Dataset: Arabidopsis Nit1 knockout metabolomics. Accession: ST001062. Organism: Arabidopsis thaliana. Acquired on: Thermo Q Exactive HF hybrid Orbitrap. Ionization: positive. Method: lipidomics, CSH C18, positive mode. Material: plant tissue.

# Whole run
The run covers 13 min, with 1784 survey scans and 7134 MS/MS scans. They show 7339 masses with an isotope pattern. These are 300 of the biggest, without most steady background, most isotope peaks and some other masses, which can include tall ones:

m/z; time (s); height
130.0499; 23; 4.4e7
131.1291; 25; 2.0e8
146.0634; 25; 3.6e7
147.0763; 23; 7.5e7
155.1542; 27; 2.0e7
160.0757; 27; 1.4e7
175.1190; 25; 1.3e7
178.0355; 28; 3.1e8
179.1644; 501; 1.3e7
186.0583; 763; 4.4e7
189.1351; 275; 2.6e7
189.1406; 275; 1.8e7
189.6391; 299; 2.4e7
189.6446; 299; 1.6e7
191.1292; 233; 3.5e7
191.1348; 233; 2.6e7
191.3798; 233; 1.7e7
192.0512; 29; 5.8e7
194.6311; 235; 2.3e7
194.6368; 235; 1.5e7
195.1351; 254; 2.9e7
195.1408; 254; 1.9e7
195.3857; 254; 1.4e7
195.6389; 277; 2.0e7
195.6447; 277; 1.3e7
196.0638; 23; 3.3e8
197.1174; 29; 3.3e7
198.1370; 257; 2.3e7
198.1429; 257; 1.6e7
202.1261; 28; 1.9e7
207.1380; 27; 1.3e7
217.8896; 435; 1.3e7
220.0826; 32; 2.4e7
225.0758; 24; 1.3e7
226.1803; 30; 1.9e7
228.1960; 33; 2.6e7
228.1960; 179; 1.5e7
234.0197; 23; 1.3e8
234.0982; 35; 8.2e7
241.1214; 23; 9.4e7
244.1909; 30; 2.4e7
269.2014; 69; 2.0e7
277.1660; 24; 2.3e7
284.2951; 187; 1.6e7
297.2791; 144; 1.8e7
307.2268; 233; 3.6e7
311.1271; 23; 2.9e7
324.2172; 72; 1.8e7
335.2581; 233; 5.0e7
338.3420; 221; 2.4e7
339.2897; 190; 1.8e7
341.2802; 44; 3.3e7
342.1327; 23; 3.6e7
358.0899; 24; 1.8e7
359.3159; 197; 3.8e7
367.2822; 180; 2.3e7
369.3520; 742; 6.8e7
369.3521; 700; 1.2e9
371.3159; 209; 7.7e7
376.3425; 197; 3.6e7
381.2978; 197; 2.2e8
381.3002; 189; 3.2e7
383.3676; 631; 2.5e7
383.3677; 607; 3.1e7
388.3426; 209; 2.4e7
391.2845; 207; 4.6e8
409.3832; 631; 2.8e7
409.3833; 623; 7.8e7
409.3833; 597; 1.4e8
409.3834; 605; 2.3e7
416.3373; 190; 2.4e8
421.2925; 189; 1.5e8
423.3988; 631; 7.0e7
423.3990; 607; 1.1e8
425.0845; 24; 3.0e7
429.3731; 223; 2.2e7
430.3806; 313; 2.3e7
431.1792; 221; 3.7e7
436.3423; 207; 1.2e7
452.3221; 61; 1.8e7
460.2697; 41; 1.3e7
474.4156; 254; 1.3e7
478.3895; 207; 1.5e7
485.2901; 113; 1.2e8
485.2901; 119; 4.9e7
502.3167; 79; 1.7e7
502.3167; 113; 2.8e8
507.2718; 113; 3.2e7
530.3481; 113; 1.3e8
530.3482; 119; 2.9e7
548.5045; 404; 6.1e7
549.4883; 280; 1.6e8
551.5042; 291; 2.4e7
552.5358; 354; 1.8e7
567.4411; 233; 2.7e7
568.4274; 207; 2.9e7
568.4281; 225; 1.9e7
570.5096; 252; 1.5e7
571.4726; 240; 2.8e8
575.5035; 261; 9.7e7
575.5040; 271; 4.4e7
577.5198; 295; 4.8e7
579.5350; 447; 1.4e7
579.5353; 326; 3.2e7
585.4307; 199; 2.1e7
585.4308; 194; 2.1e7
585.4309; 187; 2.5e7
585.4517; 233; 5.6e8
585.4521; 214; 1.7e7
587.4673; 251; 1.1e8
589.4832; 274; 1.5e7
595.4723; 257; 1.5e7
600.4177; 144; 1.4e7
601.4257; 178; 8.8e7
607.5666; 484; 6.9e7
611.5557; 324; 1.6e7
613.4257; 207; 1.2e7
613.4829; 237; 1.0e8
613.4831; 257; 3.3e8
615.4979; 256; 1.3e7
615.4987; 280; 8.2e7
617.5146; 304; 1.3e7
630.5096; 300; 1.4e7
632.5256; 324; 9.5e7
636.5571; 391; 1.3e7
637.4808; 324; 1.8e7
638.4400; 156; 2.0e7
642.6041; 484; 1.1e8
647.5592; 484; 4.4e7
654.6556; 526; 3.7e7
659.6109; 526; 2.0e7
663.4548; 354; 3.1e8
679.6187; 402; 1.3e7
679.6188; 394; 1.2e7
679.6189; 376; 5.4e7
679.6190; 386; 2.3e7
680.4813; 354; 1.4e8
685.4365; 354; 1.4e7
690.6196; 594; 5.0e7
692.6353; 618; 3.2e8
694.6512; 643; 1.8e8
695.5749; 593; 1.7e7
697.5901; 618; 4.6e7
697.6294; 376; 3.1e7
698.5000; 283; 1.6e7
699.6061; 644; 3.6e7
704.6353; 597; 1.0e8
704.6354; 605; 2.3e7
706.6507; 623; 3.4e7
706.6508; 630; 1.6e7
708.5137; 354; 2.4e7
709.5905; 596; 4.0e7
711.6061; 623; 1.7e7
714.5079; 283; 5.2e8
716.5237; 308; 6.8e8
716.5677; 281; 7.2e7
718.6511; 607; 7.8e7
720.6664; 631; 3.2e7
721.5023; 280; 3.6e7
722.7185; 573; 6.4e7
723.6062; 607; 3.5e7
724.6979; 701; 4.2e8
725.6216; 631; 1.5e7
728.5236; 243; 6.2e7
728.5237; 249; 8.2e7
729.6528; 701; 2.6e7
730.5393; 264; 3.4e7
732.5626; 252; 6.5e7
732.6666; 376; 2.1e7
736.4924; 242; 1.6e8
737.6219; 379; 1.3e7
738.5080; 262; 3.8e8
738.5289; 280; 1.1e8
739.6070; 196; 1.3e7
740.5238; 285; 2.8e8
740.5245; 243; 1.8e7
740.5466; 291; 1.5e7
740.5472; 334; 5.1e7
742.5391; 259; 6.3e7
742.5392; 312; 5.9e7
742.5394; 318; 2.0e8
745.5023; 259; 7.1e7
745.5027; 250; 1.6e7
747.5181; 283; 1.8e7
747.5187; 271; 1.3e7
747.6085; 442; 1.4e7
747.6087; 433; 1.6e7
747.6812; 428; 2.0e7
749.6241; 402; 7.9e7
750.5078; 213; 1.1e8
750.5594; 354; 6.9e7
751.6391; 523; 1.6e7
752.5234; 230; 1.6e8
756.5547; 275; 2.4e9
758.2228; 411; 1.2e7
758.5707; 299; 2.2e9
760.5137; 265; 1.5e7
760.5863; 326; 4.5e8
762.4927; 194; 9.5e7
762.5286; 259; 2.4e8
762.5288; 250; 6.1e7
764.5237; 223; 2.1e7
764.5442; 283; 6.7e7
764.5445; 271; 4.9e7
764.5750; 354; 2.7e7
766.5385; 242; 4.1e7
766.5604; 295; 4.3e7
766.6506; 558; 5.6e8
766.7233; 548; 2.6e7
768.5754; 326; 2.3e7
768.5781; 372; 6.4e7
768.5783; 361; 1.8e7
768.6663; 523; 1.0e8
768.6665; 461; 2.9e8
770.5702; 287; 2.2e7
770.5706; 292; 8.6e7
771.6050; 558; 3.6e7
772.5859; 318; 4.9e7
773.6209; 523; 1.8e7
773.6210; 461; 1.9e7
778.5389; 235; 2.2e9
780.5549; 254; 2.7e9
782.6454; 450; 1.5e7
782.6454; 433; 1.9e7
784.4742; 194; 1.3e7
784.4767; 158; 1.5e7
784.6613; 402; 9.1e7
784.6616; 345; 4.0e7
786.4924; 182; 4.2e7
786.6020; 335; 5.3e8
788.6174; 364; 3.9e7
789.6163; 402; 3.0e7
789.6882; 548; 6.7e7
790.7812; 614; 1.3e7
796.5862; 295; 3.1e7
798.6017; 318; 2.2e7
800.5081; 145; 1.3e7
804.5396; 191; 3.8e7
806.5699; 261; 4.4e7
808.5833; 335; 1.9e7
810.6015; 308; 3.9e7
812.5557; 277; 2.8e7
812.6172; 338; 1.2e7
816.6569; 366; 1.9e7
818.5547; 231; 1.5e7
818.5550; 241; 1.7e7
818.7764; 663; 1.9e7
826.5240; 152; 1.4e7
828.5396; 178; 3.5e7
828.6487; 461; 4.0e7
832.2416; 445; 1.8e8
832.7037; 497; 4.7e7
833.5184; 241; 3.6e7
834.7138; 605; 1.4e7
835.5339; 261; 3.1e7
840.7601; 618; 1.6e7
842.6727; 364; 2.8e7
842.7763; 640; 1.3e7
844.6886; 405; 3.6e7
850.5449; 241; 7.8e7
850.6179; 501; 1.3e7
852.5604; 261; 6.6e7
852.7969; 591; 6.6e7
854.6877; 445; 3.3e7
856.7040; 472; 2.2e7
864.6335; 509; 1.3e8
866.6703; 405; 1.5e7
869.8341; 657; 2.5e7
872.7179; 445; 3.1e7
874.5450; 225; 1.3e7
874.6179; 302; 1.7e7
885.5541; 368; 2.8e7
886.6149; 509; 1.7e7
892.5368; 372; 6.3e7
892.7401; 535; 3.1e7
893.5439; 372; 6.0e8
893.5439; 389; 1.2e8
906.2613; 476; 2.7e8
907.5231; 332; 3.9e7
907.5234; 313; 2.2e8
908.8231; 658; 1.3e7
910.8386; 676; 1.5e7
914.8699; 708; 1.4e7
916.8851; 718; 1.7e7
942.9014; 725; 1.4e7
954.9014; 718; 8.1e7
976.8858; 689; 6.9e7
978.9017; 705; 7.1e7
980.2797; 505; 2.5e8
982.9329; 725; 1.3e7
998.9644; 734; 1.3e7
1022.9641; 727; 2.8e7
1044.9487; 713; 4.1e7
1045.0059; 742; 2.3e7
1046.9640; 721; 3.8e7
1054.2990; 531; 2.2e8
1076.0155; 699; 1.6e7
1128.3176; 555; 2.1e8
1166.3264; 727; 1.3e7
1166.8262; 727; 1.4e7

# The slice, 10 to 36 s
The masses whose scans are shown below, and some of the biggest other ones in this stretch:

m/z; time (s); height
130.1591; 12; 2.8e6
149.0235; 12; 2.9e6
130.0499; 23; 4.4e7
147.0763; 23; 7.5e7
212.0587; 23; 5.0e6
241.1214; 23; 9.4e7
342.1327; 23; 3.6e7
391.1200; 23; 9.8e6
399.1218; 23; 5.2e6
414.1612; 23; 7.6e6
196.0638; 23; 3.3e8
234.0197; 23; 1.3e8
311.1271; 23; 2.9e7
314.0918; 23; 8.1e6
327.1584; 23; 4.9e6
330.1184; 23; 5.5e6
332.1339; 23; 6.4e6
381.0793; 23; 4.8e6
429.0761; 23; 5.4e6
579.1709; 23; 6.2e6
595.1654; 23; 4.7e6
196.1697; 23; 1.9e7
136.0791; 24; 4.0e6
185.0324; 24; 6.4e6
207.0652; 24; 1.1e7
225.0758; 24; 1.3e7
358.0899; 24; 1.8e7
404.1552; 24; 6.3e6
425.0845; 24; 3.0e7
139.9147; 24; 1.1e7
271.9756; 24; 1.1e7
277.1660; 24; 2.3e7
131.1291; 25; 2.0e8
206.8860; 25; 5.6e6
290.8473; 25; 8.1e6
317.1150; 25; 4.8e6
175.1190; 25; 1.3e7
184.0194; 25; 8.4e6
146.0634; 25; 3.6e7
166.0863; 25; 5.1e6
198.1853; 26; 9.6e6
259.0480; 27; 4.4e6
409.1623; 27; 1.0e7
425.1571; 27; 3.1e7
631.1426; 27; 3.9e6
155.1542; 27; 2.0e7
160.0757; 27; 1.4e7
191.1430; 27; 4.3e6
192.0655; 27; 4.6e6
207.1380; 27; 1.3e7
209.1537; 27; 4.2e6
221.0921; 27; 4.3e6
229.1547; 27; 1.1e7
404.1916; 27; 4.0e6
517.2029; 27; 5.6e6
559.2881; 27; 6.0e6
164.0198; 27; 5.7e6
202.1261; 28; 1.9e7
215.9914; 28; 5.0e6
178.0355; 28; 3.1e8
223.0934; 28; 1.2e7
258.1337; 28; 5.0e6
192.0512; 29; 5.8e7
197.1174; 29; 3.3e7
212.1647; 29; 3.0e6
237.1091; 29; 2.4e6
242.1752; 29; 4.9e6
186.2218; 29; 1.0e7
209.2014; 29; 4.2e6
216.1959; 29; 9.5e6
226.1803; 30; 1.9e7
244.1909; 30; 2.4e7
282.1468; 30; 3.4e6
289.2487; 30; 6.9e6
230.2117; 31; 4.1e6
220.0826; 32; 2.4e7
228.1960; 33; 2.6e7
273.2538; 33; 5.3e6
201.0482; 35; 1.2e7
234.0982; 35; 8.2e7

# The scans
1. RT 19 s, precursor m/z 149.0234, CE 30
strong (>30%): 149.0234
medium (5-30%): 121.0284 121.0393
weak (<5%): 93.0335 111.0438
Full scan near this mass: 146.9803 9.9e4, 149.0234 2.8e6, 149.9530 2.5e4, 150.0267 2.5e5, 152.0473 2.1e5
Assigned product ions: 121.0284 C7H5O2+, 93.0335 C6H5O+. The ion is C8H5O3+. Confidence 1.00.

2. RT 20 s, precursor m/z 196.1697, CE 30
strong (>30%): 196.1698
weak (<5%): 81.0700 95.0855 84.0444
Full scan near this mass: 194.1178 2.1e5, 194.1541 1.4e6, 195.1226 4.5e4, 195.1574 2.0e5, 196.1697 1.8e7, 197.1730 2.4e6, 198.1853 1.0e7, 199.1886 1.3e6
Fragments: 95.0855 C7H11+, 84.0444 C4H6NO+, 81.0700 C6H9+. The ion is C12H22NO+. Confidence 1.00.

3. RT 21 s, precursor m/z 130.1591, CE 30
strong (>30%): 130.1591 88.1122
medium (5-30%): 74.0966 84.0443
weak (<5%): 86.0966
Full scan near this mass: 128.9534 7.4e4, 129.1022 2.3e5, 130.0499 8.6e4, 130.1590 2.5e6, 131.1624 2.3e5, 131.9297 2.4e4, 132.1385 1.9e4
Assigned product ions: 88.1122 C5H14N+, 74.0966 C4H12N+. The ion is C8H20N+. Confidence 1.00.

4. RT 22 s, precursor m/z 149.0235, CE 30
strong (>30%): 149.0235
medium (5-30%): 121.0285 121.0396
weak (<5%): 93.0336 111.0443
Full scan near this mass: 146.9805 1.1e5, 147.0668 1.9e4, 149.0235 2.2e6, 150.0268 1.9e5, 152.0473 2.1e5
Peaks explained: 121.0285 C7H5O2+, 93.0336 C6H5O+. The ion is C8H5O3+. Confidence 1.00.

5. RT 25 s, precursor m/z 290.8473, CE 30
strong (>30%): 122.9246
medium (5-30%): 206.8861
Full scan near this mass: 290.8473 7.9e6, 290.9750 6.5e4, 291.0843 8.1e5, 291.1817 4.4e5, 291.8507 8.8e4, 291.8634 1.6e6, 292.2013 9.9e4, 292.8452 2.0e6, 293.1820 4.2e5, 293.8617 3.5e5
Reads as inorganic or metal-containing ion. Confidence 0.80.

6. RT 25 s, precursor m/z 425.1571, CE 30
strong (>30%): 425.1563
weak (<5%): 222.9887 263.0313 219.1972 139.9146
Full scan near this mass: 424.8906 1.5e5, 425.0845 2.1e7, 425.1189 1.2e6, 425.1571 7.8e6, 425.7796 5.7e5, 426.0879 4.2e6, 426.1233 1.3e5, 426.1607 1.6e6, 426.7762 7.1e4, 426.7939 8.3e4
Tentative composition C22H26NaO7+. A better scan would help confirm this. The spectrum may be mixed.

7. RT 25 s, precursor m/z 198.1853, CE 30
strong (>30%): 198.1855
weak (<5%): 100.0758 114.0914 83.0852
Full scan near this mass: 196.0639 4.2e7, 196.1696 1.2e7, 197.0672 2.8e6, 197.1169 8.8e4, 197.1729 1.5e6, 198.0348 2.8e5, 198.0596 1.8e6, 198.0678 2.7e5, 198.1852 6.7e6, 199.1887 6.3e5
Assigned ions: 114.0914 C6H12NO+, 100.0758 C5H10NO+, 83.0852 C6H11+. The ion is C12H24NO+. Confidence 1.00.

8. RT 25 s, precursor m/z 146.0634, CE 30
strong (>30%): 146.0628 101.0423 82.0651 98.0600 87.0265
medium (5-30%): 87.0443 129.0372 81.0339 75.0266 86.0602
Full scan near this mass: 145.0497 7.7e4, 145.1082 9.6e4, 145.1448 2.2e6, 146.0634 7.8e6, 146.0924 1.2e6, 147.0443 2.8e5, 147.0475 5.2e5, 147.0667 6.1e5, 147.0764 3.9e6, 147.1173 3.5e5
Peaks explained: 101.0423 C5H9S+, 98.0600 C5H8NO+, 87.0265 C4H7S+, 82.0651 C5H8N+. The ion is C6H12NOS+. Confidence 0.95.

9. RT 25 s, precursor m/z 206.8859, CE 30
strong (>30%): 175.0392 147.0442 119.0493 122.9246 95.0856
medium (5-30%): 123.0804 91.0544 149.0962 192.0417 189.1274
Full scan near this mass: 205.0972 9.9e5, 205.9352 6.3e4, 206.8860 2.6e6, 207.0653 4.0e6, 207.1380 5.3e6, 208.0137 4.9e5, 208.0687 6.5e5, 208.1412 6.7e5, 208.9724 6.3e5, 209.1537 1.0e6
Unknown. The spectrum may be mixed.

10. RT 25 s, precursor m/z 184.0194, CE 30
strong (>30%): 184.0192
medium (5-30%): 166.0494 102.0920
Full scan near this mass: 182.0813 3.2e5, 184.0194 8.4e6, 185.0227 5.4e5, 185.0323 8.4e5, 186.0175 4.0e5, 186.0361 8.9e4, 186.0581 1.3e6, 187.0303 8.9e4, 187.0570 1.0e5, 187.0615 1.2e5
Reads as inorganic or metal-containing ion. A better scan would help confirm this. Confidence 0.78.

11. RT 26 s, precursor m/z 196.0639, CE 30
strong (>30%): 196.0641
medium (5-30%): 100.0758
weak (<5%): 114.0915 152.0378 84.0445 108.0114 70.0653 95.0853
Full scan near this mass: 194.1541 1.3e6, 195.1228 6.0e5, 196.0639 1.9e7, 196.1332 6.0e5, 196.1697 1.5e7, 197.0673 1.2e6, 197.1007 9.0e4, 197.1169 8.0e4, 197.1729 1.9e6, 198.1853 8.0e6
Neutral losses: C4H8O2 (C4H8O2) to 108.0114. Characteristic ions: 100.0758 methylene-morpholinium. Tentative: MES (C6H13NO4S, [M+H]+), N1(CCS(=O)(=O)O)CCOCC1, or a close isomer.

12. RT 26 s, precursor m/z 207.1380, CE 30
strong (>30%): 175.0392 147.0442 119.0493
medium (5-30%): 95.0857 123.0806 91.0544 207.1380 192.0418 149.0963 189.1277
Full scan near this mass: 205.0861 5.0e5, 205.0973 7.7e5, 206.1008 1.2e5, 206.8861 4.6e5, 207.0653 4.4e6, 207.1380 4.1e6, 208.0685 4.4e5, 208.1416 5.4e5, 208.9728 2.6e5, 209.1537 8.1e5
The ion is C13H19O2+. The spectrum may be mixed.

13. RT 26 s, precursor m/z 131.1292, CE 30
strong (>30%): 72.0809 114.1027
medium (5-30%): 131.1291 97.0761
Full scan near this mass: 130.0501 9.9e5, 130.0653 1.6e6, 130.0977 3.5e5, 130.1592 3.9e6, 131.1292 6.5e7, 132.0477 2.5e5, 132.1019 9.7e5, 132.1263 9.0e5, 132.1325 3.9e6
Agmatine, N=C(N)NCCCCN; C5H14N4, [M+H]+. No standard was run. Confidence 0.93.
Ranked candidates for C5H14N4 [M+H]+: Agmatine, N=C(N)NCCCCN, p=93%; other, p=7%

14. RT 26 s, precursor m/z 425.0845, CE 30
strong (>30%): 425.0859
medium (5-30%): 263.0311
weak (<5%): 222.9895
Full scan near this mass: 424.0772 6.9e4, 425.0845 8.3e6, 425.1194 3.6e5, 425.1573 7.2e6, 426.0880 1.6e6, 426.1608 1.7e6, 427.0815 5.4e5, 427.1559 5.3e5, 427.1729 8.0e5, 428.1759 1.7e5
Neutral losses: C6H10O5 to 263.0311. C20H18NaO9+; most likely C20H18O9 as [M+Na]+. No structure assigned. A better scan would help confirm this. Confidence 0.75.
Ranked candidates for C20H18O9 [M+Na]+: Alizarin-2-glucopyranoside, O=C1c2ccccc2C(=O)c2c1ccc(OC1OC(CO)C(O)C(O)C1O)c2O, p=26%; O=C1c2cccc(O)c2C(=O)c2c(OC3OC(CO)C(O)C(O)C3O)cccc21, p=3%; other, p=71%

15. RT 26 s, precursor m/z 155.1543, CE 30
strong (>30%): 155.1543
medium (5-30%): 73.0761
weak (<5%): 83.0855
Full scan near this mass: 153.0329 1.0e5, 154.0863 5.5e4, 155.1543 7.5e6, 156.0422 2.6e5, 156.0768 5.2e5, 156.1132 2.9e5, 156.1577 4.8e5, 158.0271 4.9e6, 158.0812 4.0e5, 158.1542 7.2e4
Assigned product ions: 83.0855 C6H11+, 73.0761 C3H9N2+. C9H19N2+; most likely C9H18N2 as [M+H]+. No structure assigned. Confidence 0.82.

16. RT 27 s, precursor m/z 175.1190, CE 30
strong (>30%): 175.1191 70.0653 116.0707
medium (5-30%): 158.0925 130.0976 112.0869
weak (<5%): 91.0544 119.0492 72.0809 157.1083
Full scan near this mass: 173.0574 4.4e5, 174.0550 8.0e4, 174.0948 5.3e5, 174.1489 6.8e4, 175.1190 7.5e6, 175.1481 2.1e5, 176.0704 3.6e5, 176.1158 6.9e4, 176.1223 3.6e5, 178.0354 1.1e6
Neutral losses: H3N (ammonia) to 158.0925. Arginine, C6H14N4O2, [M+H]+, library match (level 2). SMILES NC(N)=NCCCC(N)C(=O)O

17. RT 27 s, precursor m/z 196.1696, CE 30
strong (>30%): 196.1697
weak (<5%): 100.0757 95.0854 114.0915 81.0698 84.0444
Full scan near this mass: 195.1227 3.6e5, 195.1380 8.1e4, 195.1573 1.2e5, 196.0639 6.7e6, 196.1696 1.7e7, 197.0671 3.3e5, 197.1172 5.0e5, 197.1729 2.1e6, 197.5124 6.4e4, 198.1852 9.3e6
Peaks explained: 114.0915 C6H12NO+, 100.0757 C5H10NO+, 95.0854 C7H11+, 81.0698 C6H9+. The ion is C12H22NO+. Confidence 0.99.

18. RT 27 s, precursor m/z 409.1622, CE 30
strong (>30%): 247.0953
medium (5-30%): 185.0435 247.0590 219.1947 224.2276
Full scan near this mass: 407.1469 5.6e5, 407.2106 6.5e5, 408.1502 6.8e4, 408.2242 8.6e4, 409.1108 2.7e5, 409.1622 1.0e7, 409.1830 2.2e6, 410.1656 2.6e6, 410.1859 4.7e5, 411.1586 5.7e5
Tentative composition C22H26NaO6+.

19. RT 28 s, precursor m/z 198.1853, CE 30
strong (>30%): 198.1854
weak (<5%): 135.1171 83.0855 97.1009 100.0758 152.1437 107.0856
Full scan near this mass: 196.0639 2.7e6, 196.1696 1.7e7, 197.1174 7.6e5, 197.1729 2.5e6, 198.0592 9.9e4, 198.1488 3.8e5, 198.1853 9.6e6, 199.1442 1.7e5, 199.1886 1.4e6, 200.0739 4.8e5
Fragment formulas: 135.1171 C10H15+, 83.0855 C6H11+. The ion is C12H24NO+. Confidence 1.00.

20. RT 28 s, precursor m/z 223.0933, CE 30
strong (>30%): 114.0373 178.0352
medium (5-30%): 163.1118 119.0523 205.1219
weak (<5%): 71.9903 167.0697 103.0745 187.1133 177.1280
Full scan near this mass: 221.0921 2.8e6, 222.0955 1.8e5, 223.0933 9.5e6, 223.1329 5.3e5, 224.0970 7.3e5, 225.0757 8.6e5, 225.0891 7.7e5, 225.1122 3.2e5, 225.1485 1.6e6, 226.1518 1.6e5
Neutral losses: C2H7N to 178.0352. Assigned product ions: 178.0352 C6H12NOS2+, 119.0523 C5H11OS+, 114.0373 C5H8NS+. C8H19N2OS2+; most likely C8H18N2OS2 as [M+H]+. No structure assigned. Confidence 0.75.
Ranked candidates for C8H18N2OS2 [M+H]+: CN(C)C(=S)NCCCC[S+](C)[O-] (in silico), p=20%; other, p=80%

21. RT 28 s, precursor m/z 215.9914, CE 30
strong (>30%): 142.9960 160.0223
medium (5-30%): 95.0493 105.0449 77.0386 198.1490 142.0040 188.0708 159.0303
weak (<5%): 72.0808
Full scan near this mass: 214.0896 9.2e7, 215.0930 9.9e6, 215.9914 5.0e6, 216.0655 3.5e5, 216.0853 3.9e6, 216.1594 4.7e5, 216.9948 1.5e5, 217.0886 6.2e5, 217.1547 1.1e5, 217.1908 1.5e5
The ion is C6H11KNOS2+. Another ion of the same compound would help confirm this. Much of the strong signal is not assigned to this ion. The spectrum may be mixed.

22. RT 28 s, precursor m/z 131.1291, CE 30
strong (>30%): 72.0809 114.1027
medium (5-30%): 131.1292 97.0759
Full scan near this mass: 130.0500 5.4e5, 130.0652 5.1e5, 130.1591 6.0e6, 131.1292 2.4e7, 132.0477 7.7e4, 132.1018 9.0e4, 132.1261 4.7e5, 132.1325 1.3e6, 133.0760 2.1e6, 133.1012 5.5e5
Agmatine, N=C(N)NCCCCN; C5H14N4, [M+H]+. No standard was run. Confidence 0.93.
Ranked candidates for C5H14N4 [M+H]+: Agmatine, N=C(N)NCCCCN, p=93%; other, p=7%

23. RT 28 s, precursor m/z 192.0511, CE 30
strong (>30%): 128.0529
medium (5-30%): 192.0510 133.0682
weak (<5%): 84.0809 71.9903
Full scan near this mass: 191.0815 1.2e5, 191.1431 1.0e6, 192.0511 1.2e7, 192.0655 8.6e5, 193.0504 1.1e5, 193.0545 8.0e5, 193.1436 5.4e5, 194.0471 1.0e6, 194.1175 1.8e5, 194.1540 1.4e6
[M+H]+ of C7H13NOS2, probably 1-isothiocyanato-5-(methylsulfinyl)pentane, C[S+]([O-])CCCCCN=C=S. Confidence 0.74.
Ranked candidates for C7H13NOS2 [M+H]+: 1-isothiocyanato-5-(methylsulfinyl)pentane, C[S+]([O-])CCCCCN=C=S, p=74%; other, p=26%

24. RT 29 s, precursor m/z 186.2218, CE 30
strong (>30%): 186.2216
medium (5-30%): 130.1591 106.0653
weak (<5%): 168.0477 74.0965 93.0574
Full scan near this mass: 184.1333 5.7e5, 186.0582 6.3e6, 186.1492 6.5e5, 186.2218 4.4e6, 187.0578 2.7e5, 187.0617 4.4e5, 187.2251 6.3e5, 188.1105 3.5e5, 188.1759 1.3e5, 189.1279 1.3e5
Neutral losses: C4H8 to 130.1591. Peaks explained: 130.1591 C8H20N+, 74.0965 C4H12N+. The ion is C12H28N+. The spectrum may be mixed.

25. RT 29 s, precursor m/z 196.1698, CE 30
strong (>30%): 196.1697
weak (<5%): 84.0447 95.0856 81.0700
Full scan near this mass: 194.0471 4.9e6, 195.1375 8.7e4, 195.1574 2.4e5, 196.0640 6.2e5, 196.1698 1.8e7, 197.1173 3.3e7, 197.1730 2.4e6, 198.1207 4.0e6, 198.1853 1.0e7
Assigned product ions: 95.0856 C7H11+, 84.0447 C4H6NO+, 81.0700 C6H9+. The ion is C12H22NO+. Confidence 1.00.

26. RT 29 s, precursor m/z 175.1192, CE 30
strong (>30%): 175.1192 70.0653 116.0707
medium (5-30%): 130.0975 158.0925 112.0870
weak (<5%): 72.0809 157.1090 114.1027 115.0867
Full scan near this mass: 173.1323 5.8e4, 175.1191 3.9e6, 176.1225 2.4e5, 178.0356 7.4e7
Peaks explained: 130.0975 C5H12N3O+, 116.0707 C5H10NO2+, 70.0653 C4H8N+. Arginine, C6H14N4O2, [M+H]+, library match (level 2). SMILES NC(N)=NCCCC(N)C(=O)O

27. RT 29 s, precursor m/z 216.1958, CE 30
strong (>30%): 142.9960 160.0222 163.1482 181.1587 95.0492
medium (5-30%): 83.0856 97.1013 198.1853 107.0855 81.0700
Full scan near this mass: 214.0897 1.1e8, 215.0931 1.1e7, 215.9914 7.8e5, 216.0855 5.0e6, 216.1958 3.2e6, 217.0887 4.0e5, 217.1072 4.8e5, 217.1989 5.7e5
Neutral losses: H2O + NH3 to 181.1587. Assigned ions: 181.1587 C12H21O+, 163.1482 C12H19+, 95.0492 C6H7O+, 83.0856 C6H11+. Tentative composition C12H26NO2+. Confidence 0.52. The spectrum may be mixed.

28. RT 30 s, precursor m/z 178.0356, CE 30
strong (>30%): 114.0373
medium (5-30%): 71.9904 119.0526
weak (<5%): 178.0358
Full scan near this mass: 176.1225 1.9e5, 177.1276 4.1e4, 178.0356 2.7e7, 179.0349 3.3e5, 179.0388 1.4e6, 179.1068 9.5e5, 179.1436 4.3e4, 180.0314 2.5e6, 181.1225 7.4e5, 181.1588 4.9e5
Fragment formulas: 119.0526 C5H11OS+, 114.0373 C5H8NS+, 71.9904 C2H2NS+. The ion is C6H12NOS2+. Confidence 1.00. Class: Sulfoxides. Possibly formed in the source.

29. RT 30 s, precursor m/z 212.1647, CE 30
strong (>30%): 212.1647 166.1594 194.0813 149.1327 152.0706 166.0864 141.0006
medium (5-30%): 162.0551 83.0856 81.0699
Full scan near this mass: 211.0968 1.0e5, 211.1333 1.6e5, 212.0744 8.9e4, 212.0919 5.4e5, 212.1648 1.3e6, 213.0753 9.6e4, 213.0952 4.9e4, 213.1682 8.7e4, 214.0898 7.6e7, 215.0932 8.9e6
Peaks explained: 166.1594 C11H20N+, 149.1327 C11H17+, 83.0856 C6H11+, 81.0699 C6H9+. The ion is C12H22NO2+. Confidence 0.99.

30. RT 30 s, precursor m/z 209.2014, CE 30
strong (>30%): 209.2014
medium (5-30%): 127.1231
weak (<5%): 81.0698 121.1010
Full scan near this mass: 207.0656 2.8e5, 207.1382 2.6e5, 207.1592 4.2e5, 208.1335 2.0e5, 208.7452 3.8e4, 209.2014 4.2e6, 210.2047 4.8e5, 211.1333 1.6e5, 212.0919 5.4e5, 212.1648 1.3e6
Fragment formulas: 127.1231 C7H15N2+, 81.0698 C6H9+. C13H25N2+; most likely C13H24N2 as [M+H]+. No structure assigned. Confidence 0.72.

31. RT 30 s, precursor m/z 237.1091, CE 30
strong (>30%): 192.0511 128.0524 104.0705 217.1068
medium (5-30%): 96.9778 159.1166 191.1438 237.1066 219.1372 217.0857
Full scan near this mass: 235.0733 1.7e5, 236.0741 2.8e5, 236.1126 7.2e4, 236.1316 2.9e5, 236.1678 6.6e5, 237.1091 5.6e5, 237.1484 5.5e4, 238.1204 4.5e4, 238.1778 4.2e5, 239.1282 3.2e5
Neutral losses: C2H7N to 192.0511. Tentative composition C9H21N2OS2+. Another ion of the same compound would help confirm this.

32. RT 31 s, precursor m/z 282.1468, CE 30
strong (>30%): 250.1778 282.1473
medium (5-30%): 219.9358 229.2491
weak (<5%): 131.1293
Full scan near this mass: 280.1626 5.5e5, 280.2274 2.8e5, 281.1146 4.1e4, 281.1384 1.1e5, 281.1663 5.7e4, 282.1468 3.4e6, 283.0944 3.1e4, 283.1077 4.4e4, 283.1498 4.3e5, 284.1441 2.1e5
The ion is C13H25KNO3+. Another ion of the same compound would help confirm this.

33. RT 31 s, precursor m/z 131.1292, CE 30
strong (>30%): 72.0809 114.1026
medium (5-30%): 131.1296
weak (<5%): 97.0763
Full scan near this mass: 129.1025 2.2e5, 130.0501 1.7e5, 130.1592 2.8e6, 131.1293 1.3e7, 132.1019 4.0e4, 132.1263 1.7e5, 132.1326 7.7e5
Assigned product ions: 114.1026 C5H12N3+, 72.0809 C4H10N+. Agmatine, N=C(N)NCCCCN; C5H14N4, [M+H]+. No standard was run. Confidence 0.93. Class: Organonitrogen compounds.
Ranked candidates for C5H14N4 [M+H]+: Agmatine, N=C(N)NCCCCN, p=93%; other, p=7%

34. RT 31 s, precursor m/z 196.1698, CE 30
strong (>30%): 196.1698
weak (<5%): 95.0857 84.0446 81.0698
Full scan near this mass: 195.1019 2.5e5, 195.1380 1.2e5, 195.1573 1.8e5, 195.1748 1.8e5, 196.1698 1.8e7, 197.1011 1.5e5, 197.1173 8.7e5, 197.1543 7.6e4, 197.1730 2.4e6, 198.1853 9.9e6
Assigned product ions: 95.0857 C7H11+, 84.0446 C4H6NO+, 81.0698 C6H9+. The ion is C12H22NO+. Confidence 1.00.

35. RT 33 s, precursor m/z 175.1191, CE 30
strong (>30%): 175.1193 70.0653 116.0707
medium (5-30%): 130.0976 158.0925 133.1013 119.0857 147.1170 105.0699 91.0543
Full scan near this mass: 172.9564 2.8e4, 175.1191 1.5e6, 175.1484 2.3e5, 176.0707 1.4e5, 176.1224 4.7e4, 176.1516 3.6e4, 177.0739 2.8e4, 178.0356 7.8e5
Neutral losses: H3N (ammonia) to 158.0925. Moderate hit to Arginine, NC(N)=NCCCC(N)C(=O)O; C6H14N4O2 as [M+H]+. The formula is firmer than the structure.

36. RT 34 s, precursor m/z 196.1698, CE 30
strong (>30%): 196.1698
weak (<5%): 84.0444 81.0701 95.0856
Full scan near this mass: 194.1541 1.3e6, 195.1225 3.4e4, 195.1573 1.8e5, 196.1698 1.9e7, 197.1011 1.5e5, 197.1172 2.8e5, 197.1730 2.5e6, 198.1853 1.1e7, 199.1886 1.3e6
Assigned ions: 95.0856 C7H11+, 84.0444 C4H6NO+, 81.0701 C6H9+. The ion is C12H22NO+. Confidence 1.00.

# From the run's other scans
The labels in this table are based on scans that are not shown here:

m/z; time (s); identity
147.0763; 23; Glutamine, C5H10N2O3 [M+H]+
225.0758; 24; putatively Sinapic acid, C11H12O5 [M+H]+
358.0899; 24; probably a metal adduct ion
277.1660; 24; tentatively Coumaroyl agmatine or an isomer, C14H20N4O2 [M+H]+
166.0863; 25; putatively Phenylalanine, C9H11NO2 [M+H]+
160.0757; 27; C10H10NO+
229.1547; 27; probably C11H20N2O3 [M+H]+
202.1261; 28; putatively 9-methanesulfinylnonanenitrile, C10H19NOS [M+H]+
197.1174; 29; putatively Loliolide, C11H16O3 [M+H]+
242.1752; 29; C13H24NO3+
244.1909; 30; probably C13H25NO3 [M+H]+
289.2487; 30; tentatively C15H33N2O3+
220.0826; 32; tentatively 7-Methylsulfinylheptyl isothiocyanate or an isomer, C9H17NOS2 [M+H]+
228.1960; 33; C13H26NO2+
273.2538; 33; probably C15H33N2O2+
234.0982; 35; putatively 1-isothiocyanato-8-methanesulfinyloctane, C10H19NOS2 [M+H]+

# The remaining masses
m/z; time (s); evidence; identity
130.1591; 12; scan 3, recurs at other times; C8H20N+ (perhaps background, or a peak's tail)
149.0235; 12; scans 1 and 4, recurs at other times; C8H5O3+ (perhaps background, or a peak's tail)
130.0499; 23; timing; probably [M+H-NH3]+ of the molecule that gives 147.0763 (Glutamine)
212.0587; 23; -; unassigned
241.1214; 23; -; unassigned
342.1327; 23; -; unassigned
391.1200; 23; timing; probably [2M+H]+ of the molecule that gives 196.0638 (tentatively MES or an isomer), usually a lab contaminant
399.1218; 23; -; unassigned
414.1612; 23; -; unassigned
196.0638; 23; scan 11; tentatively MES or an isomer, C6H13NO4S [M+H]+, usually a lab contaminant
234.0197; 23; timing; probably [M+K]+ of the molecule that gives 196.0638 (tentatively MES or an isomer), usually a lab contaminant
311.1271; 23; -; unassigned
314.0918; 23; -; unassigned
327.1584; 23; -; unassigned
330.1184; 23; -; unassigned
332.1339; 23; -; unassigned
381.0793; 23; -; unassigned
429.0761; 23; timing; probably [2M+K]+ of the molecule that gives 196.0638 (tentatively MES or an isomer), usually a lab contaminant
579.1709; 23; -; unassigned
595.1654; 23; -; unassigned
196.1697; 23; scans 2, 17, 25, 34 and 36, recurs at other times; C12H22NO+ (perhaps background, or a peak's tail)
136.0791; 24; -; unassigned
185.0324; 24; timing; probably [M+K]+ of the molecule that gives 147.0763 (Glutamine)
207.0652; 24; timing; probably [M+H-H2O]+ of the molecule that gives 225.0758 (putatively Sinapic acid)
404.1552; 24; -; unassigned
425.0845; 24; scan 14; probably C20H18O9 [M+Na]+
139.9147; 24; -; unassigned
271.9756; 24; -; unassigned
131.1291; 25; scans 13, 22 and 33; Agmatine, C5H14N4 [M+H]+
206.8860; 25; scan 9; unassigned
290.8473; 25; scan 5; probably an inorganic or metal-containing ion
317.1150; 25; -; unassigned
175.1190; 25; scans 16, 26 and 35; putatively Arginine, C6H14N4O2 [M+H]+
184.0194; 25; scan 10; probably an inorganic or metal-containing ion
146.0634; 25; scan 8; C6H12NOS+
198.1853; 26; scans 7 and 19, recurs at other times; C12H24NO+ (perhaps background, or a peak's tail)
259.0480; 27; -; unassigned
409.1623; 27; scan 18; tentatively C22H26NaO6+
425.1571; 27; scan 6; tentatively C22H26NaO7+ (the spectrum may be mixed)
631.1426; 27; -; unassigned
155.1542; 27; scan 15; probably C9H18N2 [M+H]+
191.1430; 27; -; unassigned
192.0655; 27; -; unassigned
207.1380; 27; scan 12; probably C13H19O2+ (the spectrum may be mixed)
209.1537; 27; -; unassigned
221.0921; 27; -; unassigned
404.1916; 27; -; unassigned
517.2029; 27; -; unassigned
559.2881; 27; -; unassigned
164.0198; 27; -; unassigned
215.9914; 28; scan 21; probably C6H11KNOS2+ (the spectrum may be mixed)
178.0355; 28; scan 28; C6H12NOS2+
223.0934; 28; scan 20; probably C8H18N2OS2 [M+H]+
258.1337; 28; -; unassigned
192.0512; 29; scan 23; likely 1-isothiocyanato-5-(methylsulfinyl)pentane, C7H13NOS2 [M+H]+
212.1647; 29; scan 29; C12H22NO2+
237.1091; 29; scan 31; tentatively C9H21N2OS2+
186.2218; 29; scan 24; probably C12H28N+ (the spectrum may be mixed)
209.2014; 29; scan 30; probably C13H24N2 [M+H]+
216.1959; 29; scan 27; tentatively C12H26NO2+ (the spectrum may be mixed)
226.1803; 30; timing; probably [M+H-H2O]+ of the molecule that gives 244.1909 (C13H25NO3)
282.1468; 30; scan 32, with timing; probably [M+K]+ of the molecule that gives 244.1909 (C13H25NO3)
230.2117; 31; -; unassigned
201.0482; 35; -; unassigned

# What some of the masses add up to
- At 23 s, 3 masses probably come from one molecule, Glutamine (C5H10N2O3): 147.0763 [M+H]+, 185.0324 [M+K]+ and 130.0499 [M+H-NH3]+.
- At 23 s, 4 masses probably come from one molecule, tentatively MES or an isomer (C6H13NO4S), usually a lab contaminant: 196.0638 [M+H]+, 234.0197 [M+K]+, 391.1200 [2M+H]+ and 429.0761 [2M+K]+.
- At 24 s, 2 masses probably come from one molecule, putatively Sinapic acid (C11H12O5): 225.0758 [M+H]+ and 207.0652 [M+H-H2O]+.
- At 30 s, 3 masses probably come from one molecule, C13H25NO3: 244.1909 [M+H]+, 282.1468 [M+K]+ and 226.1803 [M+H-H2O]+.